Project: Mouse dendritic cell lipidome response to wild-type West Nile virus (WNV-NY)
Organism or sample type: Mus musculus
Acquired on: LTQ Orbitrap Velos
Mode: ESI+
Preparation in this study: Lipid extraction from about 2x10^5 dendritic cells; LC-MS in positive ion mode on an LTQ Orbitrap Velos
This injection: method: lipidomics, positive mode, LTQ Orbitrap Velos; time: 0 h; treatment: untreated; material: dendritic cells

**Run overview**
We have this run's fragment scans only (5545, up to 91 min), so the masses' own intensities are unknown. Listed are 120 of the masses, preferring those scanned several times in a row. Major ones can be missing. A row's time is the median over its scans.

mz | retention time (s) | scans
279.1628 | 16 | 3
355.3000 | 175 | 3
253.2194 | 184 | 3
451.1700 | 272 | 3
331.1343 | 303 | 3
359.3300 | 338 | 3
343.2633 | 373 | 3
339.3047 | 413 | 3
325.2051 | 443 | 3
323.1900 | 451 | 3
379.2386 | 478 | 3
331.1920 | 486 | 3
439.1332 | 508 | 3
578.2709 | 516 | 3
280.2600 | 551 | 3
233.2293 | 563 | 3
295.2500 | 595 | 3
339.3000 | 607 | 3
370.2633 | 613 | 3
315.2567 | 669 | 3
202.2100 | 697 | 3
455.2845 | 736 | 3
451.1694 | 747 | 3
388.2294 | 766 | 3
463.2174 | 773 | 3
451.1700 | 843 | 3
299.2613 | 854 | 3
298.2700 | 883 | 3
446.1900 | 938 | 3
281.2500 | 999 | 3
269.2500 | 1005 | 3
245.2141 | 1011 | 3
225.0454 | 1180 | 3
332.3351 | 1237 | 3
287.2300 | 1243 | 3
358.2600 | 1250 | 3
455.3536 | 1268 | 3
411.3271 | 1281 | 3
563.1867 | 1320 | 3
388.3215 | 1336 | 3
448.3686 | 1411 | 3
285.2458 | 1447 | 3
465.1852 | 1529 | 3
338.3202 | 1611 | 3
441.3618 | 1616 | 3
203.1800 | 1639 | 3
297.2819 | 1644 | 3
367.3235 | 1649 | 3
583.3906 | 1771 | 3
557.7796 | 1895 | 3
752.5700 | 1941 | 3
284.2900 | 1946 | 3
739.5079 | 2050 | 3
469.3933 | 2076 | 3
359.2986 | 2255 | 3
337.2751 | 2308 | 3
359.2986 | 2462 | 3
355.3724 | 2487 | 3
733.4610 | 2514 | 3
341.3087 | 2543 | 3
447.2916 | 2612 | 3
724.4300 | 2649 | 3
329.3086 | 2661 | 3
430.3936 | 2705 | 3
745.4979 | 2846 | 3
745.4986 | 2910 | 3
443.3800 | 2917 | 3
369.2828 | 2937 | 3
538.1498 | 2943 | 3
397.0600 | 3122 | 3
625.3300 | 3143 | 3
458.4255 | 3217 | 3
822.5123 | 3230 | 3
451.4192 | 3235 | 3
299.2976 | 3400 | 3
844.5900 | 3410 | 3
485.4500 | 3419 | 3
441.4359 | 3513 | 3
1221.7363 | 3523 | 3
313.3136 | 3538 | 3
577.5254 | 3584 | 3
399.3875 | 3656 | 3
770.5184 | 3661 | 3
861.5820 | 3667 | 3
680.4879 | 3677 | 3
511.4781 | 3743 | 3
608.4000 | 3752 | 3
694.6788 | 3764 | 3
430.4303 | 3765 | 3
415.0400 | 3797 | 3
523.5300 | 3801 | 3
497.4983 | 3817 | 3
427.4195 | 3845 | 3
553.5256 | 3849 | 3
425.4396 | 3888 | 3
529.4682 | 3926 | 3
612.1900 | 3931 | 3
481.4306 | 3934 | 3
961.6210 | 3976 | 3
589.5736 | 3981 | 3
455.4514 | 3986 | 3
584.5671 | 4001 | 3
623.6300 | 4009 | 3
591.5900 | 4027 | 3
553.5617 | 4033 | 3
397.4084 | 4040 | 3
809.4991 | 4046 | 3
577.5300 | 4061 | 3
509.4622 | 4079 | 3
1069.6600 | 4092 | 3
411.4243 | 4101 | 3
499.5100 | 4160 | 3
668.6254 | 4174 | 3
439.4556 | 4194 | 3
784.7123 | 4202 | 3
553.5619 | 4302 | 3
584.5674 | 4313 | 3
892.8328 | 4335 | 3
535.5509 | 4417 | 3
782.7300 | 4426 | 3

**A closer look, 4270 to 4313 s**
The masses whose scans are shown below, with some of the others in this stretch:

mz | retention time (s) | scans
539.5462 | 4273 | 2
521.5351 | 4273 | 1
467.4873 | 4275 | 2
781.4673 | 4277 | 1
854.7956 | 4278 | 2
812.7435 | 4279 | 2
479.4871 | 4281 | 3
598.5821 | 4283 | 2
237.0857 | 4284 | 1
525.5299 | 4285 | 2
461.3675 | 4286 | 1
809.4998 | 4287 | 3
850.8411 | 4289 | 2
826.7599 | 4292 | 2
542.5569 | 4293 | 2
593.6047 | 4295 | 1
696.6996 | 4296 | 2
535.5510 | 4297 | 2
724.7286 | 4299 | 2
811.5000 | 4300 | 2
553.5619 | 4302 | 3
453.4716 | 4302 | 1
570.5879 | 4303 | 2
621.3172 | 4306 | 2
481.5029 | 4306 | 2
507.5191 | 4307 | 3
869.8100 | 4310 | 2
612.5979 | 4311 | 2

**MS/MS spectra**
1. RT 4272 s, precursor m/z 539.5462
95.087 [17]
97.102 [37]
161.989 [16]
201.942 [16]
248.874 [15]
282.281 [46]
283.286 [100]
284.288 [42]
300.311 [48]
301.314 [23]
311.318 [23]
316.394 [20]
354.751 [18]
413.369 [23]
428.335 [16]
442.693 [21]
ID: Ion formula probably C35H71O3+. A better scan would help confirm this.

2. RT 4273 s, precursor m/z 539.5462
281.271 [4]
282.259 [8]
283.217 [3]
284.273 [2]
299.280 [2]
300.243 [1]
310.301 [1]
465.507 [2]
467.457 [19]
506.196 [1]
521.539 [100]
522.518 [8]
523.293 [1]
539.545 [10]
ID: Ion formula probably C35H71O3+. A better scan would help confirm this.
Peaks:
539.545: precursor
521.539: C35H69O2+

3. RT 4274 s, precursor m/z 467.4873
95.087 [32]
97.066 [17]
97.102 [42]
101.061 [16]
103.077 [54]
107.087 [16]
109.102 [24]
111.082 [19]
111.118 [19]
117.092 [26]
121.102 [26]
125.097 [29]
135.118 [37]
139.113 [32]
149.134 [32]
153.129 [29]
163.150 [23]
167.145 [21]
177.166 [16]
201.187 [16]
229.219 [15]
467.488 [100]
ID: C31H63O2+; most likely C31H62O2 as [M+H]+. No structure assigned. Likely class: Fatty Acyls.
Peaks:
467.488: precursor
229.219: C14H29O2+
201.187: C12H25O2+
177.166: C13H21+
167.145: C11H19O+
163.150: C12H19+
153.129: C10H17O+
149.134: C11H17+
139.113: C9H15O+
135.118: C10H15+
125.097: C8H13O+
121.102: C9H13+
117.092: C6H13O2+
111.118: C8H15+
111.082: C7H11O+
109.102: C8H13+
107.087: C8H11+
103.077: C5H11O2+
101.061: C5H9O2+
97.102: C7H13+
97.066: C6H9O+
95.087: C7H11+
Candidates for C31H62O2 [M+H]+, with the chance of each:
Methyl triacontanoate, CCCCCCCCCCCCCCCCCCCCCCCCCCCCCC(=O)OC: 0.12
something else: 0.88

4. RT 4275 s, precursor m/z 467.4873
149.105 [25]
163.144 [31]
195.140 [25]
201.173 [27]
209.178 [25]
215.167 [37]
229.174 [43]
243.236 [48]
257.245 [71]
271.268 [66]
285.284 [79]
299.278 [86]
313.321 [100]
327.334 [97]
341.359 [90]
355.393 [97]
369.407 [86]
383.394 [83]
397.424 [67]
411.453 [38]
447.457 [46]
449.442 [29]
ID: Ion formula probably C31H63O2+. A better scan would help confirm this. Some main peaks are unassigned, so the spectrum may be mixed.

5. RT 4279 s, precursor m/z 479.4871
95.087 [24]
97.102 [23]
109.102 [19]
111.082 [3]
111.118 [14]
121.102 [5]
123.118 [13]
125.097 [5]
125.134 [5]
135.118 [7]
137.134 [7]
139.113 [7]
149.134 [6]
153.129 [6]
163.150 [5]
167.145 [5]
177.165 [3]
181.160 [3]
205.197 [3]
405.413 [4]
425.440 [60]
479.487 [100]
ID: Ion formula probably C32H63O2+.
Peaks:
479.487: precursor
425.440: C28H57O2+
405.413: C28H53O+
205.197: C15H25+
181.160: C12H21O+
177.165: C13H21+
167.145: C11H19O+
163.150: C12H19+
153.129: C10H17O+
149.134: C11H17+
139.113: C9H15O+
137.134: C10H17+
135.118: C10H15+
125.134: C9H17+
125.097: C8H13O+
123.118: C9H15+
121.102: C9H13+
111.118: C8H15+
111.082: C7H11O+
109.102: C8H13+
97.102: C7H13+
95.087: C7H11+

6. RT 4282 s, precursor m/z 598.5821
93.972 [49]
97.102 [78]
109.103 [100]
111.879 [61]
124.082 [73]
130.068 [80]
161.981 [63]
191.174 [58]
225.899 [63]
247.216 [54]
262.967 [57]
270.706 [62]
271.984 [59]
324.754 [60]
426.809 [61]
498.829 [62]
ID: Ion formula probably C37H76NO4+. A better scan would help confirm this.

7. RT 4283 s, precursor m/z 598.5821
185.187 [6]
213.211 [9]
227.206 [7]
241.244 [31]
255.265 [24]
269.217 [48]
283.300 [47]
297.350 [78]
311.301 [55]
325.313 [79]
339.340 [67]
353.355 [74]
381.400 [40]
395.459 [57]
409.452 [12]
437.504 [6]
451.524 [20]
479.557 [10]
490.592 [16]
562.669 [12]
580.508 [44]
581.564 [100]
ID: Ion formula probably C37H76NO4+. A better scan would help confirm this.

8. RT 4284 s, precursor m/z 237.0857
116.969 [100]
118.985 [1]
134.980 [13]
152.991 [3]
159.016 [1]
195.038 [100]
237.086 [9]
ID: Probably not a sample metabolite as such: calcium adduct ion, CaC8H21O3S+. A better scan would help confirm this.

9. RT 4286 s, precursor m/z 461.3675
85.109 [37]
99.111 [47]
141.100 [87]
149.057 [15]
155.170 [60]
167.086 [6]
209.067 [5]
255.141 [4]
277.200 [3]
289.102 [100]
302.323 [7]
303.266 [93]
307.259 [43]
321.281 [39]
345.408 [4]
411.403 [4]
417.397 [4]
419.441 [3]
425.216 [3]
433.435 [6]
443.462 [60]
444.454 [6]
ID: Ion formula probably C29H49O4+. A better scan would help confirm this. Some main peaks are unassigned, so the spectrum may be mixed.

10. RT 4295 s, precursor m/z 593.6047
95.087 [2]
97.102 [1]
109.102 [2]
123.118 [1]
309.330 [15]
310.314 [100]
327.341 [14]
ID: [M+H]+ of C38H76N2O2; probably CCCCCCCCCCCCCCCCCC(=O)NCCNC(=O)CCCCCCCCCCCCCCCCC or a near isomer. Likely class: Fatty Acyls.
Peaks:
327.341: C20H43N2O+
310.314: C20H40NO+
309.330: C20H41N2+

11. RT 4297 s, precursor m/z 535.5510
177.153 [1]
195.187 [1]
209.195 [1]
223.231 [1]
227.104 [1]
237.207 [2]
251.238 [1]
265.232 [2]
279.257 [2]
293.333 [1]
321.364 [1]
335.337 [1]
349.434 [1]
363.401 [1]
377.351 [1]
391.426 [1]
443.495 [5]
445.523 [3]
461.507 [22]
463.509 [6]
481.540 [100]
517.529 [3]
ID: Reads as inorganic or metal-containing ion.

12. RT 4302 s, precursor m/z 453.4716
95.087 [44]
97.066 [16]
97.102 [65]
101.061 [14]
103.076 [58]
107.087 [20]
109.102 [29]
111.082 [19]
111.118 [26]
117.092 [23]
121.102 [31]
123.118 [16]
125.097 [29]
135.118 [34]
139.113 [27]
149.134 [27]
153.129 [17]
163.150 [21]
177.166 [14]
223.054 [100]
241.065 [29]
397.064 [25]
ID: Ion formula probably C30H61O2+. Likely class: Fatty Acyls.
Peaks:
177.166: C13H21+
163.150: C12H19+
153.129: C10H17O+
149.134: C11H17+
139.113: C9H15O+
135.118: C10H15+
125.097: C8H13O+
123.118: C9H15+
121.102: C9H13+
117.092: C6H13O2+
111.118: C8H15+
111.082: C7H11O+
109.102: C8H13+
107.087: C8H11+
103.076: C5H11O2+
101.061: C5H9O2+
97.102: C7H13+
97.066: C6H9O+
95.087: C7H11+

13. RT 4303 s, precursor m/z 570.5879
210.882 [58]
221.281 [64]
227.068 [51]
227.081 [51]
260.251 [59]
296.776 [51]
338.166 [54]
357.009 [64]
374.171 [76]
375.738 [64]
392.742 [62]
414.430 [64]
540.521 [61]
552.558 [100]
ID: Ion formula probably C36H76NO3+. A better scan would help confirm this.

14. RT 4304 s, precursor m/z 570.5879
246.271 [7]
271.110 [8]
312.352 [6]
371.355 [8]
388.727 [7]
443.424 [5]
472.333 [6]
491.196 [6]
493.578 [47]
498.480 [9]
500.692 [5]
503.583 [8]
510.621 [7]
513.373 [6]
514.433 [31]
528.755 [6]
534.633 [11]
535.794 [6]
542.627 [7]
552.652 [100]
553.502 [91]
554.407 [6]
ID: Ion formula probably C36H76NO3+. A better scan would help confirm this.

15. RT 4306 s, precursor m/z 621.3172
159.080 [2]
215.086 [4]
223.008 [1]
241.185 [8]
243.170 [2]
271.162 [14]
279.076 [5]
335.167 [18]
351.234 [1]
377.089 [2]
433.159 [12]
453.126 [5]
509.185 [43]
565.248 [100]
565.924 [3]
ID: C33H51O7P2+; most likely C33H50O7P2 as [M+H]+. No structure assigned. Likely class: Benzene and substituted derivatives. A better scan would help confirm this.
Peaks:
565.248: C29H43O7P2+
509.185: C25H35O7P2+
453.126: C21H27O7P2+
433.159: C19H31O7P2+
279.076: C7H21O7P2+
Candidates for C33H50O7P2 [M+H]+, with the chance of each:
CC(C)(C)c1ccc(OP2OCC3(CO2)COP(=O)(Oc2ccc(C(C)(C)C)cc2C(C)(C)C)OC3)c(C(C)(C)C)c1: 0.29
CC(C)(C)c1ccc(OP2(=O)OCC3(CO2)COP(=O)(c2ccc(C(C)(C)C)cc2C(C)(C)C)OC3)c(C(C)(C)C)c1 (in silico): 0.03
something else: 0.68

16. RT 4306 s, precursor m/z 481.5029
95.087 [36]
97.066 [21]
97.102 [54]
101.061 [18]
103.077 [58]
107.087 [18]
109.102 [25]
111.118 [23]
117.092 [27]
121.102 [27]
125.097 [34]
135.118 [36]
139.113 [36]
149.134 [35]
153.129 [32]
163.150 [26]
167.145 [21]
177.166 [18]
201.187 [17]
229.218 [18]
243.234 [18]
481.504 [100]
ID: Tentatively Methyl hentriacontanoate, CCCCCCCCCCCCCCCCCCCCCCCCCCCCCCC(=O)OC or a related isomer (C32H64O2, [M+H]+). Likely class: Fatty Acyls.
Peaks:
481.504: precursor
243.234: C15H31O2+
229.218: C14H29O2+
201.187: C12H25O2+
177.166: C13H21+
167.145: C11H19O+
163.150: C12H19+
153.129: C10H17O+
149.134: C11H17+
139.113: C9H15O+
135.118: C10H15+
125.097: C8H13O+
121.102: C9H13+
117.092: C6H13O2+
111.118: C8H15+
109.102: C8H13+
107.087: C8H11+
103.077: C5H11O2+
101.061: C5H9O2+
97.102: C7H13+
97.066: C6H9O+
95.087: C7H11+
Candidates for C32H64O2 [M+H]+, with the chance of each:
Methyl hentriacontanoate, CCCCCCCCCCCCCCCCCCCCCCCCCCCCCCC(=O)OC: 0.21
ethyl triacontanoate, CCCCCCCCCCCCCCCCCCCCCCCCCCCCCC(=O)OCC: 0.05
hexyl hexacosanoate, CCCCCCCCCCCCCCCCCCCCCCCCCC(=O)OCCCCCC: 0.04
something else: 0.70

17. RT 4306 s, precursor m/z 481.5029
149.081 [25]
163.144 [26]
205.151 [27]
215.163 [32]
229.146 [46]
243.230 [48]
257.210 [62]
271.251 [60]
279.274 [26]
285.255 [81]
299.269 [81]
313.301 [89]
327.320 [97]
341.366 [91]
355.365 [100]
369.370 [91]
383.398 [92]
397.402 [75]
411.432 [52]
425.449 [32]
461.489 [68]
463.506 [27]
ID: Ion formula probably C32H65O2+. A better scan would help confirm this. Some main peaks are unassigned, so the spectrum may be mixed.

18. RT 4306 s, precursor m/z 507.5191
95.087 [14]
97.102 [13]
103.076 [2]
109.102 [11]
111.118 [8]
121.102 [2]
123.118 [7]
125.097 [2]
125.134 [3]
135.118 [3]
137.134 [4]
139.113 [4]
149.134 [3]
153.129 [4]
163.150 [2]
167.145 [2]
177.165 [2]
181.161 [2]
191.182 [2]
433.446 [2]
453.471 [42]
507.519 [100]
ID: Ion formula probably C34H67O2+.
Peaks:
507.519: precursor
453.471: C30H61O2+
433.446: C30H57O+
191.182: C14H23+
181.161: C12H21O+
177.165: C13H21+
167.145: C11H19O+
163.150: C12H19+
153.129: C10H17O+
149.134: C11H17+
139.113: C9H15O+
137.134: C10H17+
135.118: C10H15+
125.134: C9H17+
125.097: C8H13O+
123.118: C9H15+
121.102: C9H13+
111.118: C8H15+
109.102: C8H13+
103.076: C5H11O2+
97.102: C7H13+
95.087: C7H11+

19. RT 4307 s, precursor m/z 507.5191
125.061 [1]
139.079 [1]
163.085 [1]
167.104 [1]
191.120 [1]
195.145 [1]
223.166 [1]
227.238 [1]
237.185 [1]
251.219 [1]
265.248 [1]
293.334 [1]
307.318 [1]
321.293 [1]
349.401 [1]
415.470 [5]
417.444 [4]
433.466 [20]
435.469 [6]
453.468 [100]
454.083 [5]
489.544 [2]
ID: Ion formula probably C34H67O2+. A better scan would help confirm this.
Peaks:
453.468: C30H61O2+

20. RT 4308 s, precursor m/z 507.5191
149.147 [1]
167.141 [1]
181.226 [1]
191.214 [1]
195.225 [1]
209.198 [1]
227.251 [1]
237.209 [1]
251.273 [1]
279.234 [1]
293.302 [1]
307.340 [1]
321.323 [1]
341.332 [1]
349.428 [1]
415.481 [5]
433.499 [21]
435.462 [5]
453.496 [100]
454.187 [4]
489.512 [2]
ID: Ion formula probably C34H67O2+. A better scan would help confirm this. Some main peaks are unassigned, so the spectrum may be mixed.

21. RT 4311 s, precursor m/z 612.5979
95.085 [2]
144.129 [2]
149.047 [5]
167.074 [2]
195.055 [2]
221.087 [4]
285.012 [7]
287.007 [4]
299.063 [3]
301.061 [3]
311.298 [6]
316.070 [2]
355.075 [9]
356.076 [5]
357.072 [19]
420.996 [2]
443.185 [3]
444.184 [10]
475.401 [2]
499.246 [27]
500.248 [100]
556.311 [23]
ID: Ion formula probably C38H78NO4+. A better scan would help confirm this. Some main peaks are unassigned, so the spectrum may be mixed.

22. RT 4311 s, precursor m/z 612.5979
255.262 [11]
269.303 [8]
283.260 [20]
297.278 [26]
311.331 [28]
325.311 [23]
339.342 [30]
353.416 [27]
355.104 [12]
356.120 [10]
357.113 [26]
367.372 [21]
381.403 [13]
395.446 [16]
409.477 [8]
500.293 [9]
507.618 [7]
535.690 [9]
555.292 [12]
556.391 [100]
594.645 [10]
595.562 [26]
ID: Ion formula probably C38H78NO4+. A better scan would help confirm this. Some main peaks are unassigned, so the spectrum may be mixed.

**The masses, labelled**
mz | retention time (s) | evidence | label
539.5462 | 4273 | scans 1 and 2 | tentatively C35H71O3+
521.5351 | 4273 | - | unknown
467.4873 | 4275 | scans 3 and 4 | probably C31H62O2 [M+H]+
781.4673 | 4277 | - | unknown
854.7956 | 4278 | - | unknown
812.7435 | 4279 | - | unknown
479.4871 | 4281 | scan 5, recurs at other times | tentatively C32H63O2+ (perhaps background, or a peak's tail)
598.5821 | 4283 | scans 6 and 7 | tentatively C37H76NO4+
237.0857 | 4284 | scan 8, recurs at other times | probably a calcium adduct ion (perhaps background, or a peak's tail)
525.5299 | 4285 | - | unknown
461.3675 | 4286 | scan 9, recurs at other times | tentatively C29H49O4+ (the spectrum may be mixed) (perhaps background, or a peak's tail)
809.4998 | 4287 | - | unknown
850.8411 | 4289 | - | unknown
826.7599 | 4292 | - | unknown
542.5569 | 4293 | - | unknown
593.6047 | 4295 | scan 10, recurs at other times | likely CCCCCCCCCCCCCCCCCC(=O)NCCNC(=O)CCCCCCCCCCCCCCCCC or an isomer, C38H76N2O2 [M+H]+, usually a lab contaminant (perhaps background, or a peak's tail)
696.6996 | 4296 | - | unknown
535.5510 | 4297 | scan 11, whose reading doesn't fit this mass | unknown
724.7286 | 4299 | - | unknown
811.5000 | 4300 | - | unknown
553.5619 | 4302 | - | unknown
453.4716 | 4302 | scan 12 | tentatively C30H61O2+
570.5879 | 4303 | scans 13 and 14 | tentatively C36H76NO3+
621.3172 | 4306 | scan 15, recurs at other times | probably C33H50O7P2 [M+H]+ (perhaps background, or a peak's tail)
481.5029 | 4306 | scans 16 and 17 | tentatively Methyl hentriacontanoate or an isomer, C32H64O2 [M+H]+
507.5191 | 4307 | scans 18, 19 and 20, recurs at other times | tentatively C34H67O2+ (perhaps background, or a peak's tail)
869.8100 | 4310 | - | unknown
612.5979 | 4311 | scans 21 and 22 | tentatively C38H78NO4+ (the spectrum may be mixed)